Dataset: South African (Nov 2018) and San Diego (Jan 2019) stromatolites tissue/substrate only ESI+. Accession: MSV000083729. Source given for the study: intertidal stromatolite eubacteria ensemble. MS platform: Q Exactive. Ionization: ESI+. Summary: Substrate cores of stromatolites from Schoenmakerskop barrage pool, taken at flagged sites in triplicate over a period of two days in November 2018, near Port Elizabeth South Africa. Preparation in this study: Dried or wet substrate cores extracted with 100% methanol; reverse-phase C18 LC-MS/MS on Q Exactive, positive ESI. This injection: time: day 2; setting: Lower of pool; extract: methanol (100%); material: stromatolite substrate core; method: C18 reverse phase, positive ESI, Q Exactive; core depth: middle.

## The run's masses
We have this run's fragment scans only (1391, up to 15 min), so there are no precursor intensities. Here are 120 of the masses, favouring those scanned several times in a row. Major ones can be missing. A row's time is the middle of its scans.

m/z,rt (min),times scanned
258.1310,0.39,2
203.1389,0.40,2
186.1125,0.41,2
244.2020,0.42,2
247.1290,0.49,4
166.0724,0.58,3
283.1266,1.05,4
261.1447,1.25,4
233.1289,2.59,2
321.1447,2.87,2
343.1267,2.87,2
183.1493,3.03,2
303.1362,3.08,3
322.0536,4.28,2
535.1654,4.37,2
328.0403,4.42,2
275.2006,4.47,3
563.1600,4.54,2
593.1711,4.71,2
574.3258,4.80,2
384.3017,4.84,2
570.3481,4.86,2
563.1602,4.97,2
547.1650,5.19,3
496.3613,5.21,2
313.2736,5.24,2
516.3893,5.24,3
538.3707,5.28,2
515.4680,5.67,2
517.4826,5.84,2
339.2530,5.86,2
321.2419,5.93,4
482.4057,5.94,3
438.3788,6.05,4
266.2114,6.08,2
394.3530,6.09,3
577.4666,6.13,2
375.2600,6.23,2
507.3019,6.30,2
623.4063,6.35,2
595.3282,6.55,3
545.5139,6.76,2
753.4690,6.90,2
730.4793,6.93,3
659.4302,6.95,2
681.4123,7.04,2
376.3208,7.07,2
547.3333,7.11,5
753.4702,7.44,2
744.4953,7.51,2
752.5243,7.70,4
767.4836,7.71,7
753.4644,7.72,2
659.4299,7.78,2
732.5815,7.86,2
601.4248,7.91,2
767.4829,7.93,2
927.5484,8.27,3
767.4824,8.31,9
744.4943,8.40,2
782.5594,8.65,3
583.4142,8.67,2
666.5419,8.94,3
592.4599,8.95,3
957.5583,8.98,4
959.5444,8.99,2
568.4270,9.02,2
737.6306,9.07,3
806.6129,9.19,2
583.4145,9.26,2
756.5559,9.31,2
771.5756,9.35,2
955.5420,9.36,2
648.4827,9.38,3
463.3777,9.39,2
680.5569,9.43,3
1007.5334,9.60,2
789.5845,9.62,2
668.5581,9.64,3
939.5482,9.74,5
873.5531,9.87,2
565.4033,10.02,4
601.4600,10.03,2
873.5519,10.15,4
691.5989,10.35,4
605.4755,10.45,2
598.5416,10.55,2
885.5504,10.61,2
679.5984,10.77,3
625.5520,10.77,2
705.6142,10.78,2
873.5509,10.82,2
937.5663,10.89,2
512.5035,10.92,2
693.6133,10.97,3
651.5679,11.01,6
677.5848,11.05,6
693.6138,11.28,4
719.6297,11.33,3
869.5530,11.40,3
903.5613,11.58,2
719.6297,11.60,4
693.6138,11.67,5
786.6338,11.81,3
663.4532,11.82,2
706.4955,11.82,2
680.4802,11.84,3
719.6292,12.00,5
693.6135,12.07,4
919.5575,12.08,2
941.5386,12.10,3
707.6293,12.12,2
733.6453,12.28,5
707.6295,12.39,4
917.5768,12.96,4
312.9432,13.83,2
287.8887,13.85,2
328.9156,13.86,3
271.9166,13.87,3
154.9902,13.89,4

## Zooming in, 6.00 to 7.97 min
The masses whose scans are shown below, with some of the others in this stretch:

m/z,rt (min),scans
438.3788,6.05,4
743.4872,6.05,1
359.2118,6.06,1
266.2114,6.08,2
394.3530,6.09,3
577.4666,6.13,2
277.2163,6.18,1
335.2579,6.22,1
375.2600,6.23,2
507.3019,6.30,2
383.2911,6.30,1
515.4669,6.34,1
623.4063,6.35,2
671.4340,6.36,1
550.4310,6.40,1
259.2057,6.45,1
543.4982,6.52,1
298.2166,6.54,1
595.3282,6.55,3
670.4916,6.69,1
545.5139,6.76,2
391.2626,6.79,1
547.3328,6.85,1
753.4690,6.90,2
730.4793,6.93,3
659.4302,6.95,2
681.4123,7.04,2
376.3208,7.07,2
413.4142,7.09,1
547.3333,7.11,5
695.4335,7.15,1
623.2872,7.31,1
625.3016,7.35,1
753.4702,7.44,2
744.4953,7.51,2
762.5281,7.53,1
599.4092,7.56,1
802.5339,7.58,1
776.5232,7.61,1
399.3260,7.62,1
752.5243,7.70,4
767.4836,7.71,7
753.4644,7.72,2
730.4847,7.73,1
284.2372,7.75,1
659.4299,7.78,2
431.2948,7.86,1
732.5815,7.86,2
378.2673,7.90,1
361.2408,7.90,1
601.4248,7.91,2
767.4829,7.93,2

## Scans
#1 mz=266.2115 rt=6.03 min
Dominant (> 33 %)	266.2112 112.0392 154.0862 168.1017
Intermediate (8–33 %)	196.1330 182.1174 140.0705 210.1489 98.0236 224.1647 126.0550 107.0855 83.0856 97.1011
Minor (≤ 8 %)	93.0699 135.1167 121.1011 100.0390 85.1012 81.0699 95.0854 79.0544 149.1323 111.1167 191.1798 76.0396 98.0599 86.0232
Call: Composition C16H28NO2+; not identified further.
Fragment ions:
  79.0544: C6H7+ (C10H21NO2 lost)
  81.0699: C6H9+ (C10H19NO2 lost)
  83.0856: C6H11+ (C10H17NO2 lost)
  85.1012: C6H13+ (C10H15NO2 lost)
  93.0699: C7H9+ (C9H19NO2 lost)
  95.0854: C7H11+ (C9H17NO2 lost)
  97.1011: C7H13+ (C9H15NO2 lost)
  98.0236: C4H4NO2+ (C12H24 lost)
  100.0390: C4H6NO2+ (C12H22 lost)
  107.0855: C8H11+ (C8H17NO2 lost)
  111.1167: C8H15+ (C8H13NO2 lost)
  112.0392: C5H6NO2+ (C11H22 lost)
  121.1011: C9H13+ (C7H15NO2 lost)
  126.0550: C6H8NO2+ (C10H20 lost)
  135.1167: C10H15+ (C6H13NO2 lost)
  140.0705: C7H10NO2+ (C9H18 lost)
  149.1323: C11H17+ (C5H11NO2 lost)
  154.0862: C8H12NO2+ (C8H16 lost)
  168.1017: C9H14NO2+ (C7H14 lost)
  182.1174: C10H16NO2+ (C6H12 lost)
  191.1798: C14H23+ (C2H5NO2 lost)
  196.1330: C11H18NO2+ (C5H10 lost)
  210.1489: C12H20NO2+ (C4H8 lost)
  224.1647: C13H22NO2+ (C3H6 lost)
  266.2112: C16H28NO2+ precursor

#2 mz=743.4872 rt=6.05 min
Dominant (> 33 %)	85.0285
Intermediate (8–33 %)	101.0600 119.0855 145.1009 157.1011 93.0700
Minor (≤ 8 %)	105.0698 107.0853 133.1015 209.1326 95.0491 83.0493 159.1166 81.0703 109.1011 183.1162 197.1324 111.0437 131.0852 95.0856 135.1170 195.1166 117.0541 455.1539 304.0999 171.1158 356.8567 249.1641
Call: Small ions: 159.1166 C12H15+, 157.1011 C12H13+, 145.1009 C11H13+, 133.1015 C10H13+, 119.0855 C9H11+, 107.0853 C8H11+, 105.0698 C8H9+, 101.0600 C5H9O2+, 93.0700 C7H9+, 85.0285 C4H5O2+, 83.0493 C5H7O+, 81.0703 C6H9+. Ranked ion formulas (unconfirmed): C40H72O10P+ 0.46; C47H67O7+ 0.46. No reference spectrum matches.

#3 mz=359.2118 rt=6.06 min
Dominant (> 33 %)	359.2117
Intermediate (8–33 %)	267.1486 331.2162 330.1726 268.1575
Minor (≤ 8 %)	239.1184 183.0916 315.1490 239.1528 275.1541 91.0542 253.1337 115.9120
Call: Likely formula C24H26N2O ([M+H]+, ion C24H27N2O+).
Fragment ions:
  91.0542: C7H7+
  183.0916: C12H11N2+ (C12H16O lost)
  239.1184: C15H15N2O+ (C9H12 lost)
  253.1337: C16H17N2O+ (C8H10 lost)
  267.1486: C17H19N2O+ (C7H8 lost)
  268.1575: C17H20N2O+•
  275.1541: C19H19N2+ (C5H8O lost)
  315.1490: C21H19N2O+ (C3H8 lost)
  330.1726: C22H22N2O+•
  331.2162: C23H27N2+ (CO lost)
  359.2117: C24H27N2O+ precursor

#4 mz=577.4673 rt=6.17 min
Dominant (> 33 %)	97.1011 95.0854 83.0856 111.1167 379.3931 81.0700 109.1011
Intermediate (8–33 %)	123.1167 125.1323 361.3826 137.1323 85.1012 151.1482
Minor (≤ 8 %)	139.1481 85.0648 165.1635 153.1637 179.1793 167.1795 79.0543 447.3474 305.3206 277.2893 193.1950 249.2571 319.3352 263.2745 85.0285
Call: C32H64O8, [M+H]+: CC(O)CCCCCCCCCCCCCCCCCCCCCC(O)CCOC1OC(CO)C(O)C(O)C1O or an isomer (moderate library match). The spectrum does not place double bonds or branches.
Fragment ions:
  95.0854: C7H11+
  97.1011: C7H13+
  109.1011: C8H13+
  111.1167: C8H15+
  123.1167: C9H15+
  125.1323: C9H17+
  137.1323: C10H17+
  139.1481: C10H19+
  151.1482: C11H19+
  153.1637: C11H21+
  165.1635: C12H21+
  167.1795: C12H23+
  179.1793: C13H23+
  193.1950: C14H25+
  249.2571: C18H33+
  263.2745: C19H35+
  305.3206: C22H41+
  379.3931: C26H51O+ (C6H14O7 lost)

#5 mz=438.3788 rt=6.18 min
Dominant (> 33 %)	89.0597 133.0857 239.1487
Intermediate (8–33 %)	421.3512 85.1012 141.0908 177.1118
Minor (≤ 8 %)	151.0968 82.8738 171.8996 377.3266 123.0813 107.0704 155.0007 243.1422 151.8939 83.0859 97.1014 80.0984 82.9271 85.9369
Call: Likely formula C23H48O6 ([M+NH4]+, ion C23H52NO6+). Likely class: Organooxygen compounds.
Fragment ions:
  85.1012: C6H13+
  141.0908: C8H13O2+
  151.0968: C6H15O4+
  239.1487: C10H23O6+ (C13H29N lost)
  377.3266: C21H45O5+ (C2H7NO lost)
  421.3512: C23H49O6+ (NH3 lost)

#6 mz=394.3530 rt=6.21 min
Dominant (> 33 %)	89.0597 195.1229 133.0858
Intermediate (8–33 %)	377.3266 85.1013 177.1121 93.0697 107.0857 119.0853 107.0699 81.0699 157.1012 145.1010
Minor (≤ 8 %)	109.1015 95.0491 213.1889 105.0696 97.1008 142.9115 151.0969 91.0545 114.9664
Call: Likely formula C21H44O5 ([M+NH4]+, ion C21H48NO5+). Likely class: Organooxygen compounds.
Ranked candidates for C21H44O5 [M+NH4]+:
  2-[2-[2-(2-tridecoxyethoxy)ethoxy]ethoxy]ethanol, CCCCCCCCCCCCCOCCOCCOCCOCCO 13%
  2-[2-[2-(2-tridecan-7-yloxyethoxy)ethoxy]ethoxy]ethanol, CCCCCCC(CCCCCC)OCCOCCOCCOCCO 6%
  CCCCCCCCCCCC(C)OCCOCCOCCOCCO (in silico) 4%
  not listed 77%
Fragment ions:
  81.0699: C6H9+
  85.1013: C6H13+
  91.0545: C7H7+
  93.0697: C7H9+
  95.0491: C6H7O+
  97.1008: C7H13+
  105.0696: C8H9+
  107.0699: C4H11O3+
  107.0857: C8H11+
  109.1015: C8H13+
  119.0853: C9H11+
  145.1010: C11H13+
  151.0969: C6H15O4+
  195.1229: C8H19O5+ (C13H29N lost)
  377.3266: C21H45O5+ (NH3 lost)

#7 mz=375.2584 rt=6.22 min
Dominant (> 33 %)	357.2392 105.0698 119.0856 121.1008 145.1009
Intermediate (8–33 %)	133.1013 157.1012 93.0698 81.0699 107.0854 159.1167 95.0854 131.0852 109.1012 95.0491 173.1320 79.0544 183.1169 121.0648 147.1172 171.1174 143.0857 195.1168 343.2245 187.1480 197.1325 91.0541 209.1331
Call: Small ions: 173.1320 C13H17+, 171.1174 C13H15+, 159.1167 C12H15+, 157.1012 C12H13+, 147.1172 C11H15+, 145.1009 C11H13+, 143.0857 C11H11+, 133.1013 C10H13+, 131.0852 C10H11+, 121.1008 C9H13+, 121.0648 C8H9O+, 119.0856 C9H11+, 109.1012 C8H13+, 107.0854 C8H11+, 105.0698 C8H9+, 95.0854 C7H11+, 95.0491 C6H7O+, 93.0698 C7H9+, 91.0541 C7H7+, 81.0699 C6H9+, 79.0544 C6H7+. Formula: undetermined. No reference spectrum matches.

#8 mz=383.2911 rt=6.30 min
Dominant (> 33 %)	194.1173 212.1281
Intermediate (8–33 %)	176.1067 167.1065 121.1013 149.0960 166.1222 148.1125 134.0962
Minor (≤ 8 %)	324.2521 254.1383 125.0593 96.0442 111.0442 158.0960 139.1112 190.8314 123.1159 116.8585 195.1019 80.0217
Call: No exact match. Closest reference: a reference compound, CC(=O)OCCc1ccc(OCC(O)CNC(C)(C)C)cc1 ([M+NH4]+ 327.2278), shifted by +56.0626 (+C4H8). Ion C21H39N2O4+, neutral C21H35NO4. The link is tentative.
Fragment ions:
  96.0442: C5H6NO+
  111.0442: C6H7O2+
  121.1013: C9H13+
  123.1159: C9H15+
  125.0593: C7H9O2+
  134.0962: C9H12N+
  148.1125: C10H14N+
  149.0960: C10H13O+
  166.1222: C10H16NO+
  167.1065: C10H15O2+
  176.1067: C11H14NO+
  194.1173: C11H16NO2+ (C10H23NO2 lost)
  212.1281: C11H18NO3+ (C10H21NO lost)
  324.2521: C19H34NO3+ (C2H5NO lost)

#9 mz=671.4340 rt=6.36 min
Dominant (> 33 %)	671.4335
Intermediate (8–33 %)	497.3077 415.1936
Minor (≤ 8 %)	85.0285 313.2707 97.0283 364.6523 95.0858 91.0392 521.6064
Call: Small ions: 95.0858 C7H11+, 91.0392 C3H7O3+, 85.0285 C4H5O2+. Formula: undetermined. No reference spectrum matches.

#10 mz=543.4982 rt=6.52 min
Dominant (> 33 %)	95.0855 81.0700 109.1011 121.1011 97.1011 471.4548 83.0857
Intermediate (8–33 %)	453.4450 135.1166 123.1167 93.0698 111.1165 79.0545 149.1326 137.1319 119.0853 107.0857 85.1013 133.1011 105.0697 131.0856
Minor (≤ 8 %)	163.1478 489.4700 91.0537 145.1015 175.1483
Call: Likely formula C33H66O5 ([M+H]+, ion C33H67O5+).
Ranked candidates for C33H66O5 [M+H]+:
  2-[2,2,3,3-tetrakis(2-hydroxyethyl)cyclotricosyl]ethanol, OCCC1CCCCCCCCCCCCCCCCCCCCC(CCO)(CCO)C1(CCO)CCO 20%
  cyclotritriacontane-1,1,2,2,3-pentol, OC1CCCCCCCCCCCCCCCCCCCCCCCCCCCCCCC(O)(O)C1(O)O 10%
  [2,2,3,3-tetrakis(hydroxymethyl)cyclooctacosyl]methanol, OCC1CCCCCCCCCCCCCCCCCCCCCCCCCC(CO)(CO)C1(CO)CO 7%
  not listed 63%
Fragment ions:
  79.0545: C6H7+
  81.0700: C6H9+
  83.0857: C6H11+
  85.1013: C6H13+
  91.0537: C7H7+
  93.0698: C7H9+
  95.0855: C7H11+
  97.1011: C7H13+
  105.0697: C8H9+
  107.0857: C8H11+
  109.1011: C8H13+
  111.1165: C8H15+
  119.0853: C9H11+
  121.1011: C9H13+
  123.1167: C9H15+
  131.0856: C10H11+
  133.1011: C10H13+
  135.1166: C10H15+
  137.1319: C10H17+
  145.1015: C11H13+
  149.1326: C11H17+
  163.1478: C12H19+
  175.1483: C13H19+
  453.4450: C33H57+
  471.4548: C33H59O+

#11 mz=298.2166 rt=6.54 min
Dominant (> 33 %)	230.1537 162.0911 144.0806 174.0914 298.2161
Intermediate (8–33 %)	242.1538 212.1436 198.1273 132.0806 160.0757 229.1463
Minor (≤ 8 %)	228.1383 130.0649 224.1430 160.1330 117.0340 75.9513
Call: Likely formula C20H27NO ([M+H]+, ion C20H28NO+).
Fragment ions:
  130.0649: C9H8N+ (C11H20O lost)
  132.0806: C9H10N+ (C11H18O lost)
  144.0806: C10H10N+ (C10H18O lost)
  160.0757: C10H10NO+ (C10H18 lost)
  162.0911: C10H12NO+ (C10H16 lost)
  174.0914: C11H12NO+ (C9H16 lost)
  198.1273: C14H16N+ (C6H12O lost)
  212.1436: C15H18N+ (C5H10O lost)
  224.1430: C16H18N+ (C4H10O lost)
  228.1383: C15H18NO+ (C5H10 lost)
  229.1463: C15H19NO+•
  230.1537: C15H20NO+ (C5H8 lost)
  242.1538: C16H20NO+ (C4H8 lost)
  298.2161: C20H28NO+ precursor

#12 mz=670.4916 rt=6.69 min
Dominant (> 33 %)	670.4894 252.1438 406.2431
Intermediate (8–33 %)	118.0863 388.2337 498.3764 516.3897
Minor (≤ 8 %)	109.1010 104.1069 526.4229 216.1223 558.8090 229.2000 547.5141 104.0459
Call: Small ions: 118.0863 C5H12NO2+, 109.1010 C8H13+, 104.1069 C5H14NO+. Ranked ion formulas (unconfirmed): C37H68NO9+ 0.18. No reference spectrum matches.

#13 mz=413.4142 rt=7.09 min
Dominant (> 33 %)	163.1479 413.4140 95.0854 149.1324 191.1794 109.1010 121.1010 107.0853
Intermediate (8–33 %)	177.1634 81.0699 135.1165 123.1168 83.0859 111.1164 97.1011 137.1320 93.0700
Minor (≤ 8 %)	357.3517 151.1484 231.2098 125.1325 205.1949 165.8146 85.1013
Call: Composition C30H53+; not identified further.
Fragment ions:
  81.0699: C6H9+
  83.0859: C6H11+
  93.0700: C7H9+
  95.0854: C7H11+
  97.1011: C7H13+
  107.0853: C8H11+
  109.1010: C8H13+
  111.1164: C8H15+
  121.1010: C9H13+
  123.1168: C9H15+
  125.1325: C9H17+
  135.1165: C10H15+
  137.1320: C10H17+
  149.1324: C11H17+
  151.1484: C11H19+
  163.1479: C12H19+
  177.1634: C13H21+
  191.1794: C14H23+
  205.1949: C15H25+
  231.2098: C17H27+ (C13H26 lost)
  357.3517: C26H45+ (C4H8 lost)
  413.4140: C30H53+ precursor

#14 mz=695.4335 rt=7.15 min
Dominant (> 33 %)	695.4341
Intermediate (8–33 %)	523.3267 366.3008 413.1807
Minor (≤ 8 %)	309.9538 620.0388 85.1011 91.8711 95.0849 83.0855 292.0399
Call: Small ions: 95.0849 C7H11+, 85.1011 C6H13+, 83.0855 C6H11+. Formula: undetermined. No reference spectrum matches.

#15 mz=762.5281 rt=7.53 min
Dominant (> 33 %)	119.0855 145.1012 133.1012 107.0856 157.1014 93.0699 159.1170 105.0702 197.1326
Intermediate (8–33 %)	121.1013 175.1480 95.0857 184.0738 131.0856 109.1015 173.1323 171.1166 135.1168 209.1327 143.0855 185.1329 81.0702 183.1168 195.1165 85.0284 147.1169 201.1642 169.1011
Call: Small ions: 173.1323 C13H17+, 171.1166 C13H15+, 169.1011 C13H13+, 159.1170 C12H15+, 157.1014 C12H13+, 147.1169 C11H15+, 145.1012 C11H13+, 143.0855 C11H11+, 135.1168 C10H15+, 133.1012 C10H13+, 131.0856 C10H11+, 121.1013 C9H13+, 119.0855 C9H11+, 109.1015 C8H13+, 107.0856 C8H11+, 105.0702 C8H9+, 95.0857 C7H11+, 93.0699 C7H9+, 85.0284 C4H5O2+, 81.0702 C6H9+. Formula: undetermined. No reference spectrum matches.

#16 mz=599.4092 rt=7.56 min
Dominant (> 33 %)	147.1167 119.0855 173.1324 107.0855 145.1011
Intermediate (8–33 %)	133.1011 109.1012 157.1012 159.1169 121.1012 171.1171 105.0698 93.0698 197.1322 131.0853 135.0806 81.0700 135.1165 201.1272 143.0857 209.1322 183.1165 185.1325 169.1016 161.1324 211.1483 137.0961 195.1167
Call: Composition C40H55O4+; not identified further. Likely class: Prenol lipids.
Fragment ions:
  81.0700: C6H9+
  93.0698: C7H9+
  105.0698: C8H9+
  107.0855: C8H11+
  109.1012: C8H13+
  119.0855: C9H11+
  121.1012: C9H13+
  131.0853: C10H11+
  133.1011: C10H13+
  135.0806: C9H11O+
  135.1165: C10H15+
  137.0961: C9H13O+
  143.0857: C11H11+
  145.1011: C11H13+
  147.1167: C11H15+
  157.1012: C12H13+
  159.1169: C12H15+
  161.1324: C12H17+
  169.1016: C13H13+
  171.1171: C13H15+
  173.1324: C13H17+
  183.1165: C14H15+
  185.1325: C14H17+
  195.1167: C15H15+
  197.1322: C15H17+
  201.1272: C14H17O+
  209.1322: C16H17+
  211.1483: C16H19+

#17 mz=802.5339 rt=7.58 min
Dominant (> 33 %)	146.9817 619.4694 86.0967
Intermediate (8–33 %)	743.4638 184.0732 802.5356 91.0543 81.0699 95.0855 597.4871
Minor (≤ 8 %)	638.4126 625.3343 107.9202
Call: Likely formula C44H78NO8P ([M+Na]+, ion C44H78NNaO8P+).
Fragment ions:
  81.0699: C6H9+
  86.0967: C5H12N+
  91.0543: C7H7+
  95.0855: C7H11+
  146.9817: C2H5NaO4P+
  638.4126: C33H62NNaO7P+ (C11H16O lost)
  743.4638: C41H69NaO8P+ (C3H9N lost)
  802.5356: C44H78NNaO8P+ precursor

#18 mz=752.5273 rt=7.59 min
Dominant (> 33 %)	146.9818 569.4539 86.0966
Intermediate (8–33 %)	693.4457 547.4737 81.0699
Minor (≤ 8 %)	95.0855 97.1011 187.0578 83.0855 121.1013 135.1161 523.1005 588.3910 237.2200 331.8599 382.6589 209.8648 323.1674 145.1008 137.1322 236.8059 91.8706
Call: Small ions: 97.1011 C7H13+, 95.0855 C7H11+, 86.0966 C5H12N+, 81.0699 C6H9+. Possible markers: 86.0966 (leucine or isoleucine immonium). Formula: undetermined. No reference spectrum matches.

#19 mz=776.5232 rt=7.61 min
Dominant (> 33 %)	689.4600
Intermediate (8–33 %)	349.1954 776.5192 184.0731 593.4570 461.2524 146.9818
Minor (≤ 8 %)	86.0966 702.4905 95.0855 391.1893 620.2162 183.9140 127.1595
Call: Small ions: 95.0855 C7H11+, 86.0966 C5H12N+. Formula: undetermined. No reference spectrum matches.

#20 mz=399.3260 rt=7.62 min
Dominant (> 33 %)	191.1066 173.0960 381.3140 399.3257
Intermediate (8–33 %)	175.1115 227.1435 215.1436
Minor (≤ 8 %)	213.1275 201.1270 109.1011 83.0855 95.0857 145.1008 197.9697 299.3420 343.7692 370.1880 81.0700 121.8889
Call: Likely formula C27H42O2 ([M+H]+, ion C27H43O2+). Likely class: Steroids and steroid derivatives.
Ranked candidates for C27H42O2 [M+H]+:
  CC(C)CCCC(C)C1CCC2C3=C(CCC21C)C1(C)CCC(O)CC1=CC3=O 44%
  CC1=C(C=CC2=CCCC3(C)C2CCC3C(C)CCCC(C)C)CC(O)CC1=O 6%
  not listed 50%
Fragment ions:
  83.0855: C6H11+
  95.0857: C7H11+
  109.1011: C8H13+
  145.1008: C11H13+
  173.0960: C12H13O+
  175.1115: C12H15O+
  191.1066: C12H15O2+
  201.1270: C14H17O+ (C13H26O lost)
  213.1275: C15H17O+ (C12H26O lost)
  215.1436: C15H19O+ (C12H24O lost)
  227.1435: C16H19O+ (C11H24O lost)
  381.3140: C27H41O+ (H2O lost)
  399.3257: C27H43O2+ precursor

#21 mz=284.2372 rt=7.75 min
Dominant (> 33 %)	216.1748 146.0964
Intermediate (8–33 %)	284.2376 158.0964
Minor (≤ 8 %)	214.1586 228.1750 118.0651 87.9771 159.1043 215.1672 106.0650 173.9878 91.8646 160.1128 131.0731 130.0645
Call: Composition C20H30N+; not identified further.
Fragment ions:
  146.0964: C10H12N+ (C10H18 lost)
  158.0964: C11H12N+ (C9H18 lost)
  214.1586: C15H20N+ (C5H10 lost)
  216.1748: C15H22N+ (C5H8 lost)
  228.1750: C16H22N+ (C4H8 lost)
  284.2376: C20H30N+ precursor

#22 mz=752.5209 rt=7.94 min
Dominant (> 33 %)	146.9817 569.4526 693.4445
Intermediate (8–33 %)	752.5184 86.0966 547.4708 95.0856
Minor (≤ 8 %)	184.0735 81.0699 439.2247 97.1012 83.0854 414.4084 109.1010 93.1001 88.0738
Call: Likely formula C40H76NO8P ([M+Na]+, ion C40H76NNaO8P+). Likely class: Glycerophospholipids.
Fragment ions:
  81.0699: C6H9+
  86.0966: C5H12N+
  95.0856: C7H11+
  97.1012: C7H13+
  146.9817: C2H5NaO4P+
  693.4445: C37H67NaO8P+ (C3H9N lost)
  752.5184: C40H76NNaO8P+ precursor

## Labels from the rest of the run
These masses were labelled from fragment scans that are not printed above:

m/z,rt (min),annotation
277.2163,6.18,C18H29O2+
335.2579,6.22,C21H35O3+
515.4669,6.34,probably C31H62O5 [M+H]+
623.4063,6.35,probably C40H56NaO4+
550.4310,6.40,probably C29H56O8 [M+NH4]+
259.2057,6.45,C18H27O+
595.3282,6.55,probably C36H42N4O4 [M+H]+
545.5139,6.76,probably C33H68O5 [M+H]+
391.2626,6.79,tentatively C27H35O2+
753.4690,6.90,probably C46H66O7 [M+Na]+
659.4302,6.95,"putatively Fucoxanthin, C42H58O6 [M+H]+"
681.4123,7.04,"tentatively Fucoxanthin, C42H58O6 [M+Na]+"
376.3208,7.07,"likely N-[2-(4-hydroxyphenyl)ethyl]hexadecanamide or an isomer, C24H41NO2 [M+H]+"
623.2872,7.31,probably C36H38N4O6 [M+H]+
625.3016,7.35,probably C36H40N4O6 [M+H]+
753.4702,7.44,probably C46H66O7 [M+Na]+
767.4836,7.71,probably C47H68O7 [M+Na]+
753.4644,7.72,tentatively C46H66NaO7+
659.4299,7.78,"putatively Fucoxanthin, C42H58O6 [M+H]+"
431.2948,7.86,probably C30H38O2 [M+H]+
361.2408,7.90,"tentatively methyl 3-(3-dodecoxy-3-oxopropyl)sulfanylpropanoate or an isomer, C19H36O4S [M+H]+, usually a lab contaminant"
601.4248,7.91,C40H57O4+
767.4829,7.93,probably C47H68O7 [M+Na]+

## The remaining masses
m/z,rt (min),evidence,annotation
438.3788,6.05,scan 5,"probably C23H48O6 [M+NH4]+, in a PEG-type series, so probably a contaminant"
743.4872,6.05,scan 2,no label
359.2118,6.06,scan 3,probably C24H26N2O [M+H]+
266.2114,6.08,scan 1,C16H28NO2+
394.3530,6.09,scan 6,"probably C21H44O5 [M+NH4]+, in a PEG-type series, so probably a contaminant"
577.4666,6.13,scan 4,"tentatively CC(O)CCCCCCCCCCCCCCCCCCCCCC(O)CCOC1OC(CO)C(O)C(O)C1O or an isomer, C32H64O8 [M+H]+"
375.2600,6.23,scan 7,no label
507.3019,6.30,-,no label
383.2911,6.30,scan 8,probably C21H35NO4 [M+NH4]+
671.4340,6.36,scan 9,no label
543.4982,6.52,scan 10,probably C33H66O5 [M+H]+
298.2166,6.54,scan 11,probably C20H27NO [M+H]+
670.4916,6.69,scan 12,no label
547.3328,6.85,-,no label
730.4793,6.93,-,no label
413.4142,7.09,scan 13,C30H53+
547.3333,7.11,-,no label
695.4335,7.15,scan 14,no label
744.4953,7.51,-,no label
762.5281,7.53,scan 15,no label
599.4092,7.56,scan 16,C40H55O4+
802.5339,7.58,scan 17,probably C44H78NO8P [M+Na]+
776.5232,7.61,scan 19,no label
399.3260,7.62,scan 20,probably C27H42O2 [M+H]+
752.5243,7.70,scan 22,probably C40H76NO8P [M+Na]+
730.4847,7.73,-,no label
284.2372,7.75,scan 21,C20H30N+
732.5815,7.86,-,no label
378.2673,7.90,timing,"probably [M+NH4]+ of the molecule that gives 361.2408 (C19H36O4S), usually a lab contaminant"

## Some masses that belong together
- At 7.90 min, 2 masses probably come from one molecule, tentatively methyl 3-(3-dodecoxy-3-oxopropyl)sulfanylpropanoate or an isomer (C19H36O4S), usually a lab contaminant: 361.2408 [M+H]+ and 378.2673 [M+NH4]+.